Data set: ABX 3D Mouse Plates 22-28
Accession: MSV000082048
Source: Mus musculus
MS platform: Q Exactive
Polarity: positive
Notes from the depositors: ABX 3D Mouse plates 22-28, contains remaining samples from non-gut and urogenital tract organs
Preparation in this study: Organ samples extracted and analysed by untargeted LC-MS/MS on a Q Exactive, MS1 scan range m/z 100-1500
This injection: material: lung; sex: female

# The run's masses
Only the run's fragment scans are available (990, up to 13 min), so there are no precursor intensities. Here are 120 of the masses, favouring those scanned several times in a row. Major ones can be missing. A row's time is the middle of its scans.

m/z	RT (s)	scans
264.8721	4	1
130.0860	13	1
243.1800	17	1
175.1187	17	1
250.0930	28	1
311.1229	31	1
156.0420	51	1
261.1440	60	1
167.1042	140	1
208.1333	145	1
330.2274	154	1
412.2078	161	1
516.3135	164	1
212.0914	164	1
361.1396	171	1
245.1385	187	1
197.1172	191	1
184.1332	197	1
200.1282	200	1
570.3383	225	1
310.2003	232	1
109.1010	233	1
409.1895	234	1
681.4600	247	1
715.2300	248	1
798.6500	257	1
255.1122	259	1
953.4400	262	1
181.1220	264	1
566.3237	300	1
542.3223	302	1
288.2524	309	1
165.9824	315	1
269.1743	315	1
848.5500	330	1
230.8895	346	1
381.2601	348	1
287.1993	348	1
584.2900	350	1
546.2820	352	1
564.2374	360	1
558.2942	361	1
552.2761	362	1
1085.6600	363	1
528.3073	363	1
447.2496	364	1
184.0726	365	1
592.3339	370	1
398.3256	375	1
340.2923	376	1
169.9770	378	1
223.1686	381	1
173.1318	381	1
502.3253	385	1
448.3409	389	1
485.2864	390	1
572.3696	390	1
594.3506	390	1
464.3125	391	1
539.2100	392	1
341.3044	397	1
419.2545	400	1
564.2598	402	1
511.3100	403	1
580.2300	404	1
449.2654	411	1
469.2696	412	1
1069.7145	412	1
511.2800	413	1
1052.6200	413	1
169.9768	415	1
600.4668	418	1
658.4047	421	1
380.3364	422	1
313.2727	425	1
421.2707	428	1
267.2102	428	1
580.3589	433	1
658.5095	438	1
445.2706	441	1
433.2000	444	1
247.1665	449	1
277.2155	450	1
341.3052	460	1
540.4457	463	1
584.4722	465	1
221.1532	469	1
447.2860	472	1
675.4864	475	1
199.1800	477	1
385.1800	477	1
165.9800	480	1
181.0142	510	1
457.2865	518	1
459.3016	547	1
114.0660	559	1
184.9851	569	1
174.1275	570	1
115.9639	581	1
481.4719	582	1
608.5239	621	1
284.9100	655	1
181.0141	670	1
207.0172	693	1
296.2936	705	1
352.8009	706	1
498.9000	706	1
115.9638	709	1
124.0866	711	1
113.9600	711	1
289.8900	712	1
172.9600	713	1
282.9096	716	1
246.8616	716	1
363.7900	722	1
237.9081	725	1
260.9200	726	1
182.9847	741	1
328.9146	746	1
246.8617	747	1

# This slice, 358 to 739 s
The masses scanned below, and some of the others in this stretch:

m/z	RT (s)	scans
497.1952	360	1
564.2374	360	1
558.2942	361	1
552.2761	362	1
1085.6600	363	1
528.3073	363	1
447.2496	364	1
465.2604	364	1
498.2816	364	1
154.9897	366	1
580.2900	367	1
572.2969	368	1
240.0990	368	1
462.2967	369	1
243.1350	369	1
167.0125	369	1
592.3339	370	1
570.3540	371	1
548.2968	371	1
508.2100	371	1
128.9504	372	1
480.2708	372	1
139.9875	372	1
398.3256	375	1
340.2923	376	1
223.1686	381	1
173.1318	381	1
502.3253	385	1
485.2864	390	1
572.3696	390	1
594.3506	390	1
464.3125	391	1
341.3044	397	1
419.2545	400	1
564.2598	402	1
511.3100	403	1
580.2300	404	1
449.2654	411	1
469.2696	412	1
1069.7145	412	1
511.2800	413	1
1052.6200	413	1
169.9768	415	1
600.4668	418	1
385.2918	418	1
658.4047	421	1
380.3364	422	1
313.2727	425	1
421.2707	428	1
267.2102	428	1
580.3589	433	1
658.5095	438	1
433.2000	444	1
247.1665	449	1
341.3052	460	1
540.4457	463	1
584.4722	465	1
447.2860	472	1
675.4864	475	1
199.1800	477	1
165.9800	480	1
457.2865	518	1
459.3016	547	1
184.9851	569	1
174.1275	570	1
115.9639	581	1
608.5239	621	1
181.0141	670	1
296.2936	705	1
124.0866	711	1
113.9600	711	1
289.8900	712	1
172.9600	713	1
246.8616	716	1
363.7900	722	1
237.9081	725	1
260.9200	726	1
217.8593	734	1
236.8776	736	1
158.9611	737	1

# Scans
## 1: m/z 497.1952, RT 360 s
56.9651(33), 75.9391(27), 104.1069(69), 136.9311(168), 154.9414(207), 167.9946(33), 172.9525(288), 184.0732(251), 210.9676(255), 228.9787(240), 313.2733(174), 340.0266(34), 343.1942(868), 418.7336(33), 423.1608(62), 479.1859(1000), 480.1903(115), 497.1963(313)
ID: Losses from the precursor: H2O to 479.1859. By mass alone: 104.1069 C5H14NO+.

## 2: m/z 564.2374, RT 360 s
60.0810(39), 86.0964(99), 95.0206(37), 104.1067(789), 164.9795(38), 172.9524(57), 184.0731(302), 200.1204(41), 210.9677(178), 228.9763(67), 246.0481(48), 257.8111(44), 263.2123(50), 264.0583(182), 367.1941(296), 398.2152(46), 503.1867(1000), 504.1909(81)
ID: By mass alone: 104.1067 C5H14NO+, 86.0964 C5H12N+. Often a marker: 104.1067 (choline); isomers are possible.

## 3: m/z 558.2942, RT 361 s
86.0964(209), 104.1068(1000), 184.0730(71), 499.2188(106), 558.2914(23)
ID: Tentatively the lipid LPC 18:2 (C26H50NO7P, [M+K]+). Confidence 0.58.
Peaks: m/z 86.0964 C5H12N+; m/z 104.1068 C5H14NO+; m/z 558.2914 C26H50KNO7P+ (precursor)

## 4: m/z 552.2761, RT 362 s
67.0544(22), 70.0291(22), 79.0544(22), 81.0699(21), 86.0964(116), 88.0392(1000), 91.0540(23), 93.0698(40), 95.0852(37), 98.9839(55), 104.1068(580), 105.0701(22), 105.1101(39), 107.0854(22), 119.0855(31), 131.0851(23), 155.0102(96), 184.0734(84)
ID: Ion formula probably C27H39N5NaO6+. The call may need more than this one scan. Confidence 0.70.
Ranked candidates for C27H39N5O6 [M+Na]+: CCC(C)C(NC(=O)C1CCCN1C(=O)C(Cc1ccccc1)NC(=O)C1CCCN1C(=O)CN)C(=O)O 30%; CC(C)CC(NC(=O)C1CCCN1C(=O)C(Cc1ccccc1)NC(=O)C1CCCN1C(=O)CN)C(=O)O 7%; something else 63%
Peaks: m/z 86.0964 C5H12N+; m/z 88.0392 C3H6NO2+; m/z 104.1068 C5H14NO+

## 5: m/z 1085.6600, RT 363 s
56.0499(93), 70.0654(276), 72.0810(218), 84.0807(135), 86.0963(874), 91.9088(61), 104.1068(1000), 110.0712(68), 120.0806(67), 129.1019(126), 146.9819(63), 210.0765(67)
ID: By mass alone: 129.1019 C6H13N2O+, 120.0806 C8H10N+, 110.0712 C5H8N3+, 104.1068 C5H14NO+, 86.0963 C5H12N+, 84.0807 C5H10N+, 72.0810 C4H10N+, 70.0654 C4H8N+, 56.0499 C3H6N+. Often a marker: 104.1068 (choline), 86.0963 (leucine or isoleucine immonium), 70.0654 (proline immonium); isomers are possible.

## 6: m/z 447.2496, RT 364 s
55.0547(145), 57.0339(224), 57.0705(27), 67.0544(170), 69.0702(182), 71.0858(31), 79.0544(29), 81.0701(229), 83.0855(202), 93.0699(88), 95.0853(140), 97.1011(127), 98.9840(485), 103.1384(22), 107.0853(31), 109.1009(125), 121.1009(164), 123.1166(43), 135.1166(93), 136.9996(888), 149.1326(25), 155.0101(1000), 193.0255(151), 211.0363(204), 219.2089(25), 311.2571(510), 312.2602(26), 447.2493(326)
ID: Ion formula probably C22H40O7P+. Another ion of the same compound would help confirm this. Confidence 0.79.
Peaks: m/z 55.0547 C4H7+; m/z 57.0339 C3H5O+; m/z 67.0544 C5H7+; m/z 69.0702 C5H9+; m/z 81.0701 C6H9+; m/z 83.0855 C6H11+; m/z 93.0699 C7H9+; m/z 95.0853 C7H11+; m/z 97.1011 C7H13+; m/z 98.9840 H4O4P+; m/z 109.1009 C8H13+; m/z 121.1009 C9H13+; m/z 123.1166 C9H15+; m/z 135.1166 C10H15+; m/z 136.9996 C3H6O4P+; m/z 155.0101 C3H8O5P+; m/z 193.0255 C6H10O5P+; m/z 211.0363 C6H12O6P+; m/z 311.2571 C19H35O3+; m/z 447.2493 C22H40O7P+ (precursor)

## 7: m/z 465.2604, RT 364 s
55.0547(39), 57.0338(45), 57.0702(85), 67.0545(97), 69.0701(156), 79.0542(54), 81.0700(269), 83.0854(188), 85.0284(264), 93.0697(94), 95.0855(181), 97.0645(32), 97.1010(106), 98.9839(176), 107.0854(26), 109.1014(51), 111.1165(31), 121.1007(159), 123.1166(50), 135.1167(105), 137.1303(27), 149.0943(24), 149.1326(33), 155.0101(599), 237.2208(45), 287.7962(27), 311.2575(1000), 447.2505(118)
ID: Ion formula probably C22H42O8P+. Confidence 0.81. Class: Glycerophospholipids.
Peaks: m/z 57.0338 C3H5O+; m/z 57.0702 C4H9+; m/z 67.0545 C5H7+; m/z 69.0701 C5H9+; m/z 79.0542 C6H7+; m/z 81.0700 C6H9+; m/z 83.0854 C6H11+; m/z 85.0284 C4H5O2+; m/z 93.0697 C7H9+; m/z 95.0855 C7H11+; m/z 97.1010 C7H13+; m/z 98.9839 H4O4P+; m/z 109.1014 C8H13+; m/z 121.1007 C9H13+; m/z 123.1166 C9H15+; m/z 135.1167 C10H15+; m/z 155.0101 C3H8O5P+; m/z 237.2208 C16H29O+; m/z 311.2575 C19H35O3+; m/z 447.2505 C22H40O7P+

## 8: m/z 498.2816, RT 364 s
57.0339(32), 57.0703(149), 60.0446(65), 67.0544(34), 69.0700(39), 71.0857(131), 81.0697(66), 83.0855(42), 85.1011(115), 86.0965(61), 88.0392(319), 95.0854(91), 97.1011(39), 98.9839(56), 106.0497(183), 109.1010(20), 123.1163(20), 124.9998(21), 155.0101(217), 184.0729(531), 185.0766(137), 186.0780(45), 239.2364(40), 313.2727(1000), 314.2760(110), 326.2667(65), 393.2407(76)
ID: Tentatively the lipid LPS 16:0 (C22H44NO9P, [M+H]+). Confidence 0.55.
Peaks: m/z 57.0703 C4H9+; m/z 60.0446 C2H6NO+; m/z 71.0857 C5H11+; m/z 81.0697 C6H9+; m/z 83.0855 C6H11+; m/z 85.1011 C6H13+; m/z 86.0965 C5H12N+; m/z 88.0392 C3H6NO2+; m/z 95.0854 C7H11+; m/z 98.9839 H4O4P+; m/z 106.0497 C3H8NO3+; m/z 155.0101 C3H8O5P+; m/z 184.0729 C5H15NO4P+; m/z 313.2727 C19H37O3+; m/z 393.2407 C19H38O6P+

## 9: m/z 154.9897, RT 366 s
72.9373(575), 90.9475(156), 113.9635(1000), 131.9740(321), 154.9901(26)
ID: Reads as inorganic or metal-containing ion. Confidence 0.80.

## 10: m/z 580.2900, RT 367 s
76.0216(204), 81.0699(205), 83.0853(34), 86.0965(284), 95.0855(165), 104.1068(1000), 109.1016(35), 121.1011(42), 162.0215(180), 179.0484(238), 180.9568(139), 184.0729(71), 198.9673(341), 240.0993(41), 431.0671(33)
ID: Ranked ion formulas (unconfirmed): C28H47NNaO8S+ 0.53. The first would be C28H47NO8S as [M+Na]+. Under C28H47NNaO8S+: assigned ions: 240.0993 C13H15NNaO2+, 198.9673 C5H4NaO5S+, 179.0484 C13H7O+, 162.0215 C5H8NO3S+, 121.1011 C9H13+, 104.1068 C5H14NO+, 95.0855 C7H11+, 86.0965 C5H12N+, 81.0699 C6H9+, 76.0216 C2H6NS+.

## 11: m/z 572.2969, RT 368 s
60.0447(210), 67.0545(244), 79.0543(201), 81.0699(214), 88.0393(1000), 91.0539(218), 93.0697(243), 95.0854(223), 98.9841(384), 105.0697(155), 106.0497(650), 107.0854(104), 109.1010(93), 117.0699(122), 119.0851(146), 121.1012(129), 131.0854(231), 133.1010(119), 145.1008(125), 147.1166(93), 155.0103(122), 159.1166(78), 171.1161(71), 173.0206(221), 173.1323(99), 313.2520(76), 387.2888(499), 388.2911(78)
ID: Tentatively the lipid LPS 22:5 (C28H46NO9P, [M+H]+). Confidence 0.57.
Peaks: m/z 60.0447 C2H6NO+; m/z 67.0545 C5H7+; m/z 79.0543 C6H7+; m/z 81.0699 C6H9+; m/z 88.0393 C3H6NO2+; m/z 91.0539 C7H7+; m/z 93.0697 C7H9+; m/z 95.0854 C7H11+; m/z 98.9841 H4O4P+; m/z 105.0697 C8H9+; m/z 106.0497 C3H8NO3+; m/z 107.0854 C8H11+; m/z 109.1010 C8H13+; m/z 117.0699 C9H9+; m/z 119.0851 C9H11+; m/z 121.1012 C9H13+; m/z 131.0854 C10H11+; m/z 133.1010 C10H13+; m/z 145.1008 C11H13+; m/z 147.1166 C11H15+; m/z 155.0103 C3H8O5P+; m/z 159.1166 C12H15+; m/z 171.1161 C13H15+; m/z 173.0206 C3H10O6P+; m/z 173.1323 C13H17+; m/z 313.2520 C22H33O+; m/z 387.2888 C25H39O3+

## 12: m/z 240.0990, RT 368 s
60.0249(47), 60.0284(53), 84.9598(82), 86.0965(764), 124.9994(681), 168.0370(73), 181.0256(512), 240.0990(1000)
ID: [M]+ of C8H19NO5P; a weak lead is C[N+](C)(C)CCOP(=O)(O)OCCC=O or something close to it. Confidence 0.50. Class: Organic phosphoric acids and derivatives.
Peaks: m/z 86.0965 C5H12N+; m/z 124.9994 C2H6O4P+; m/z 181.0256 C5H10O5P+; m/z 240.0990 C8H19NO5P+ (precursor)

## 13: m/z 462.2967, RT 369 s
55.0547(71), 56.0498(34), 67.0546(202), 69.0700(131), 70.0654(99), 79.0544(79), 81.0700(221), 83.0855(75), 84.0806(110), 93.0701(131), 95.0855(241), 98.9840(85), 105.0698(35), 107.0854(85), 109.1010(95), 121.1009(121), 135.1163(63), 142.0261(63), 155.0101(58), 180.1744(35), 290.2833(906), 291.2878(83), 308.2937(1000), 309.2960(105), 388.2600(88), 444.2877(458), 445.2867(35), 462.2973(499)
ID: Probably LPE O-18:3, C23H44NO6P, as [M+H]+. Confidence 0.85.
Peaks: m/z 55.0547 C4H7+; m/z 67.0546 C5H7+; m/z 69.0700 C5H9+; m/z 70.0654 C4H8N+; m/z 79.0544 C6H7+; m/z 81.0700 C6H9+; m/z 83.0855 C6H11+; m/z 84.0806 C5H10N+; m/z 93.0701 C7H9+; m/z 95.0855 C7H11+; m/z 98.9840 H4O4P+; m/z 107.0854 C8H11+; m/z 109.1010 C8H13+; m/z 121.1009 C9H13+; m/z 135.1163 C10H15+; m/z 142.0261 C2H9NO4P+; m/z 155.0101 C3H8O5P+; m/z 290.2833 C20H36N+; m/z 308.2937 C20H38NO+; m/z 388.2600 C20H39NO4P+; m/z 444.2877 C23H43NO5P+; m/z 462.2973 C23H45NO6P+ (precursor)

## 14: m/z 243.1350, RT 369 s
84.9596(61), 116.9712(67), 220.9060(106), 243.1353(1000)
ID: Ion formula C14H20NaO2+; adduct and structure open. Another ion of the same compound would help confirm this.

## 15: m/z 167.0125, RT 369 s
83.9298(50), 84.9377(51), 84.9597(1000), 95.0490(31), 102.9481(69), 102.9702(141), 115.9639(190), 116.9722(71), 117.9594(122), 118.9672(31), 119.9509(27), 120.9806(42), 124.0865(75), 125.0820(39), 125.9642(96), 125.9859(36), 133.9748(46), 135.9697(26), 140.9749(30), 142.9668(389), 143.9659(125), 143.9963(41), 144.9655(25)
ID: Reads as inorganic or metal-containing ion. Confidence 0.80.

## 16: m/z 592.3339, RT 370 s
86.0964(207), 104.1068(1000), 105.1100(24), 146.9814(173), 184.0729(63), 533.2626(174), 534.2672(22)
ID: Probably LPC 22:5, C30H52NO7P, as [M+Na]+. Confidence 0.90.
Peaks: m/z 86.0964 C5H12N+; m/z 104.1068 C5H14NO+; m/z 146.9814 C2H5NaO4P+; m/z 533.2626 C27H43NaO7P+

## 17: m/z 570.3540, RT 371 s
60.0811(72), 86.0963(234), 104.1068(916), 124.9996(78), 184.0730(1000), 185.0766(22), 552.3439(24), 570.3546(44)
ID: Elutes with scan 16, and together they fit one molecule, C30H52NO7P, as [M+Na]+ there and [M+H]+ here. LPC 22:5, C30H52NO7P, [M+H]+; lysophosphatidylcholine by its class-specific fragments. The chain is known only by its carbons and double bonds.
Peaks: m/z 60.0811 C3H10N+; m/z 86.0963 C5H12N+; m/z 104.1068 C5H14NO+; m/z 124.9996 C2H6O4P+; m/z 184.0730 C5H15NO4P+; m/z 570.3546 C30H53NO7P+ (precursor)

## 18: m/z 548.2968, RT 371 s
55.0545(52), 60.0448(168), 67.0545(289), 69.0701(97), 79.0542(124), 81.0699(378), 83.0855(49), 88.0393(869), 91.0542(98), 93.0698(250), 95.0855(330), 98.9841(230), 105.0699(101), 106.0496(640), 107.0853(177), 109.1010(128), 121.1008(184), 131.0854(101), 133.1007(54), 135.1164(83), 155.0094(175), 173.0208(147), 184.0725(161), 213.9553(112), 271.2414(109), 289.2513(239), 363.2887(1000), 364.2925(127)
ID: Tentatively the lipid LPS 20:3 (C26H46NO9P, [M+H]+). Confidence 0.51.
Peaks: m/z 55.0545 C4H7+; m/z 60.0448 C2H6NO+; m/z 67.0545 C5H7+; m/z 69.0701 C5H9+; m/z 79.0542 C6H7+; m/z 81.0699 C6H9+; m/z 83.0855 C6H11+; m/z 88.0393 C3H6NO2+; m/z 91.0542 C7H7+; m/z 93.0698 C7H9+; m/z 95.0855 C7H11+; m/z 98.9841 H4O4P+; m/z 105.0699 C8H9+; m/z 106.0496 C3H8NO3+; m/z 107.0853 C8H11+; m/z 109.1010 C8H13+; m/z 121.1008 C9H13+; m/z 131.0854 C10H11+; m/z 133.1007 C10H13+; m/z 135.1164 C10H15+; m/z 155.0094 C3H8O5P+; m/z 173.0208 C3H10O6P+; m/z 184.0725 C5H15NO4P+; m/z 271.2414 C20H31+; m/z 289.2513 C20H33O+; m/z 363.2887 C23H39O3+

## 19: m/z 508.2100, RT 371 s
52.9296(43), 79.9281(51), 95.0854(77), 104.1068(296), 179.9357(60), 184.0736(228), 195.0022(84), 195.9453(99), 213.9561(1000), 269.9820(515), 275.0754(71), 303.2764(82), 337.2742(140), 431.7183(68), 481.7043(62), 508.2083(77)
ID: By mass alone: 104.1068 C5H14NO+, 95.0854 C7H11+. Often a marker: 104.1068 (choline); isomers are possible.

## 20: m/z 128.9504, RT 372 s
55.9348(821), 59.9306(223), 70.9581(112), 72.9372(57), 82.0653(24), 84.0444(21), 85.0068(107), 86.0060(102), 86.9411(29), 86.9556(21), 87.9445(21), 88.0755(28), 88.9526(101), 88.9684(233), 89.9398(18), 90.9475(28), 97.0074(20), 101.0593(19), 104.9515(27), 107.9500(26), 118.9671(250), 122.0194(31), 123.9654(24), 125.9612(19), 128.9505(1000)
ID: Reads as inorganic or metal-containing ion. Confidence 0.80.

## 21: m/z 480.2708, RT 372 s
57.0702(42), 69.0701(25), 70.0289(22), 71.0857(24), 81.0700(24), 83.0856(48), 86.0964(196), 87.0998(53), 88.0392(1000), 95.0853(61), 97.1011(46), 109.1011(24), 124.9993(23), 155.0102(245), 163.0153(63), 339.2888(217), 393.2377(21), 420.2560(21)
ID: Ion formula probably C22H43NO8P+. Confidence 0.59.
Peaks: m/z 57.0702 C4H9+; m/z 83.0856 C6H11+; m/z 86.0964 C5H12N+; m/z 88.0392 C3H6NO2+; m/z 95.0853 C7H11+; m/z 97.1011 C7H13+; m/z 155.0102 C3H8O5P+; m/z 163.0153 C5H8O4P+; m/z 339.2888 C21H39O3+

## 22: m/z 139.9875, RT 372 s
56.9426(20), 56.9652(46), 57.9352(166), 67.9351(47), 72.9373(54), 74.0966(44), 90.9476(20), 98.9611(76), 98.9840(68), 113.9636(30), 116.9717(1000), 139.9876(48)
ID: Reads as inorganic or metal-containing ion. Confidence 0.80.

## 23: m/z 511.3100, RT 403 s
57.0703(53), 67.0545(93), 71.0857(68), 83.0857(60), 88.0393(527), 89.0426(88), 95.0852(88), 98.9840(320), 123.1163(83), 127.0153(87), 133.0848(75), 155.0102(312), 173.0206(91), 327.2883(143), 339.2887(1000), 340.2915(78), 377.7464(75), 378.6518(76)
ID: By mass alone: 123.1163 C9H15+, 95.0852 C7H11+, 88.0393 C3H6NO2+, 83.0857 C6H11+, 71.0857 C5H11+, 67.0545 C5H7+, 57.0703 C4H9+.

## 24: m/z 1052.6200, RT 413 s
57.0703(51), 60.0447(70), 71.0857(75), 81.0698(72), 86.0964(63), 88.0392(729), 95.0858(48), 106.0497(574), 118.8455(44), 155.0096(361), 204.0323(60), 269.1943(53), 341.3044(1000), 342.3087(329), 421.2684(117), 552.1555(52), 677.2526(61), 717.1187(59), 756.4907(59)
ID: Ion formula probably C48H97N2O18P2+. What was isolated is the M+1 isotope of that ion. Confidence 0.90.

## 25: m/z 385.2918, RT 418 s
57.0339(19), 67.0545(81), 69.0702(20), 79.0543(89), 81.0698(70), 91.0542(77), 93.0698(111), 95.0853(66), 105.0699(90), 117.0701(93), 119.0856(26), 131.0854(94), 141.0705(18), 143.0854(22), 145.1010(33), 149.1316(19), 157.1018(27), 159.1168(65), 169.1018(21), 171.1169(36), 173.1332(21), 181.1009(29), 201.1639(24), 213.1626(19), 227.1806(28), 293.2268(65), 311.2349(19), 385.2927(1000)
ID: Likely formula C20H42O5 ([M+Na]+, ion C20H42NaO5+). Confidence 0.88. Class: Organooxygen compounds. Another ion of the same compound would help confirm this.
Peaks: m/z 57.0339 C3H5O+; m/z 67.0545 C5H7+; m/z 69.0702 C5H9+; m/z 79.0543 C6H7+; m/z 81.0698 C6H9+; m/z 91.0542 C7H7+; m/z 93.0698 C7H9+; m/z 95.0853 C7H11+; m/z 105.0699 C8H9+; m/z 117.0701 C9H9+; m/z 119.0856 C9H11+; m/z 131.0854 C10H11+; m/z 145.1010 C11H13+; m/z 149.1316 C11H17+; m/z 159.1168 C12H15+; m/z 173.1332 C13H17+; m/z 201.1639 C15H21+; m/z 385.2927 C20H42NaO5+ (precursor)

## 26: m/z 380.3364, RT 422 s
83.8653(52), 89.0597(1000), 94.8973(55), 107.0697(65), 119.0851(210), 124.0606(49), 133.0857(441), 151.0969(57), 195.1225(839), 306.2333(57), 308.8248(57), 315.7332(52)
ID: Elutes with scan 25, and together they fit one molecule, C20H42O5, as [M+Na]+ there and [M+NH4]+ here. [M+NH4]+ of C20H42O5; a weak lead is 3,6,9,12-Tetraoxatetracosan-1-ol, CCCCCCCCCCCCOCCOCCOCCOCCO or something close to it. Confidence 0.67. Class: Organooxygen compounds.
Peaks: m/z 107.0697 C4H11O3+; m/z 119.0851 C9H11+; m/z 151.0969 C6H15O4+; m/z 195.1225 C8H19O5+

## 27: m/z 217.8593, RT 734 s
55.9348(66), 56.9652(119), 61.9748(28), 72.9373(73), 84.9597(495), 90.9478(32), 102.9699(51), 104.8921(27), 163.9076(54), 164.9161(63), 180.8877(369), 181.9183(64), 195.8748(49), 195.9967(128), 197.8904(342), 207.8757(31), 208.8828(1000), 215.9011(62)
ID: Reads as inorganic or metal-containing ion. Confidence 0.80.

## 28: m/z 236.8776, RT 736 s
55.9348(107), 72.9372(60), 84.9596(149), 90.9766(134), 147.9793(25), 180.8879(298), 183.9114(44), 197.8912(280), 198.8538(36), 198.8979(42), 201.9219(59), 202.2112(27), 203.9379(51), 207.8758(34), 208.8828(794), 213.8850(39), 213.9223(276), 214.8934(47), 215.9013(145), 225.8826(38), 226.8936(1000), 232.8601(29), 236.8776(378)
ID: Reads as inorganic or metal-containing ion. Confidence 0.80.

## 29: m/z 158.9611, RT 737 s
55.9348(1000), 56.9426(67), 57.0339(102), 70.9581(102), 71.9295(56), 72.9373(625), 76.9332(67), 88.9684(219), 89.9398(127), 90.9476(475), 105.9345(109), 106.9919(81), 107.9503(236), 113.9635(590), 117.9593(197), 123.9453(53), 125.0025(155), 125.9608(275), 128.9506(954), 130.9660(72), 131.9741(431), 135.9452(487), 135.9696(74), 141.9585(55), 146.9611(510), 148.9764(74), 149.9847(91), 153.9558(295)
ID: Reads as inorganic or metal-containing ion. Confidence 0.80.

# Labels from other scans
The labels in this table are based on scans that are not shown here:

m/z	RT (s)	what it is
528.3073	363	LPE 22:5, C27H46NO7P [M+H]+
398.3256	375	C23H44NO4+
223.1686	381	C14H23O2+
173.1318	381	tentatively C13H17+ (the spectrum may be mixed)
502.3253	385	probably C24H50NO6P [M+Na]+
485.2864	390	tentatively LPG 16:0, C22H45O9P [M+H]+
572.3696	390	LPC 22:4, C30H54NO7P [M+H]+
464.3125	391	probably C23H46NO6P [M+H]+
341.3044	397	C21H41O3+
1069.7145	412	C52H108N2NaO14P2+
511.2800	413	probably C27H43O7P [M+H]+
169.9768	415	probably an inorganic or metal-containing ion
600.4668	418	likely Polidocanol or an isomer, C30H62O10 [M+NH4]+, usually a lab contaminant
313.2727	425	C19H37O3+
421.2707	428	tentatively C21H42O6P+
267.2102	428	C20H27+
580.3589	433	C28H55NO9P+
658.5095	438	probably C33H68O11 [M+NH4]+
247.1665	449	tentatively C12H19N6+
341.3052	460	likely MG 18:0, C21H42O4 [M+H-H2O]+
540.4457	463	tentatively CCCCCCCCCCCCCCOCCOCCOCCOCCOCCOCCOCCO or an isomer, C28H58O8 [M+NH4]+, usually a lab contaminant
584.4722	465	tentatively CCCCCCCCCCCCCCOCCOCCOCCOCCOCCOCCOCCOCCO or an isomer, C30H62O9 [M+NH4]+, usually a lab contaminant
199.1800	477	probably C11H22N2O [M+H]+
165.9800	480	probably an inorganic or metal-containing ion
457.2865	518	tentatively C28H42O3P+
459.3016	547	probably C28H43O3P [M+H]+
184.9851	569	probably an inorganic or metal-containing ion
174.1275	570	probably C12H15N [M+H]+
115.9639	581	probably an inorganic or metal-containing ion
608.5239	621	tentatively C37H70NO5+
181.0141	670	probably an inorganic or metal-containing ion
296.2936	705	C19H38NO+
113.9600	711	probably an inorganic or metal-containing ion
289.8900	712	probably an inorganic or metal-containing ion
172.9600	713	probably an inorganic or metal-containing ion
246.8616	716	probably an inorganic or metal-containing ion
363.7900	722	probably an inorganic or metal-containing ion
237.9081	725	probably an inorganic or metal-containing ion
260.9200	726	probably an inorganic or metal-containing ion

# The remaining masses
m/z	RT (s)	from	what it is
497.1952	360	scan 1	unlabelled
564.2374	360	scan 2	unlabelled
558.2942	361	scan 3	tentatively LPC 18:2, C26H50NO7P [M+K]+
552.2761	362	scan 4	tentatively C27H39N5NaO6+
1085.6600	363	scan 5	unlabelled
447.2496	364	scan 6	tentatively C22H40O7P+
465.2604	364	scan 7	tentatively C22H42O8P+
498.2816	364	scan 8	tentatively LPS 16:0, C22H44NO9P [M+H]+
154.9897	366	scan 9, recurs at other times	probably an inorganic or metal-containing ion (perhaps background, or a peak's tail)
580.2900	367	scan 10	unlabelled
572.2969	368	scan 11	tentatively LPS 22:5, C28H46NO9P [M+H]+
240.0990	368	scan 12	tentatively C[N+](C)(C)CCOP(=O)(O)OCCC=O or an isomer, C8H19NO5P [M]+
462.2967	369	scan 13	likely LPE O-18:3, C23H44NO6P [M+H]+
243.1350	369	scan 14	probably C14H20NaO2+
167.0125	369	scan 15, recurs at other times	probably an inorganic or metal-containing ion (perhaps background, or a peak's tail)
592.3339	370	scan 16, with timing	probably [M+Na]+ of the molecule that gives 570.3540 (LPC 22:5)
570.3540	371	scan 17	LPC 22:5, C30H52NO7P [M+H]+
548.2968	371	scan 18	tentatively LPS 20:3, C26H46NO9P [M+H]+
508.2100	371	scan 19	unlabelled
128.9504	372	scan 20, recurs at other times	probably an inorganic or metal-containing ion (perhaps background, or a peak's tail)
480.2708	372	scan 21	tentatively C22H43NO8P+
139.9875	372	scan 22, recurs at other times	probably an inorganic or metal-containing ion (perhaps background, or a peak's tail)
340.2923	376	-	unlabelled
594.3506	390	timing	probably [M+Na]+ of the molecule that gives 572.3696 (LPC 22:4)
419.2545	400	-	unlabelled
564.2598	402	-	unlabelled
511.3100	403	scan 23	unlabelled
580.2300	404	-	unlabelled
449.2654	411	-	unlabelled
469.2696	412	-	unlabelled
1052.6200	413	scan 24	perhaps an isotope peak of C48H97N2O18P2+
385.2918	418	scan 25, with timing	probably [M+Na]+ of the molecule that gives 380.3364 (tentatively 3,6,9,12-Tetraoxatetracosan-1-ol or an isomer), usually a lab contaminant
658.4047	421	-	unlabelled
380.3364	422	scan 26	tentatively 3,6,9,12-Tetraoxatetracosan-1-ol or an isomer, C20H42O5 [M+NH4]+, usually a lab contaminant
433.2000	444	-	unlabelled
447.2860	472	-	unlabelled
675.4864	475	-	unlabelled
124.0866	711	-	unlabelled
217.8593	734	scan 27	probably an inorganic or metal-containing ion
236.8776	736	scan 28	probably an inorganic or metal-containing ion
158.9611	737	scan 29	probably an inorganic or metal-containing ion

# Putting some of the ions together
- At 371 s, 2 masses probably come from one molecule, LPC 22:5 (C30H52NO7P): 570.3540 [M+H]+ and 592.3339 [M+Na]+.
- At 390 s, 2 masses probably come from one molecule, LPC 22:4 (C30H54NO7P): 572.3696 [M+H]+ and 594.3506 [M+Na]+.
- At 422 s, 2 masses probably come from one molecule, tentatively 3,6,9,12-Tetraoxatetracosan-1-ol or an isomer (C20H42O5), usually a lab contaminant: 380.3364 [M+NH4]+ and 385.2918 [M+Na]+.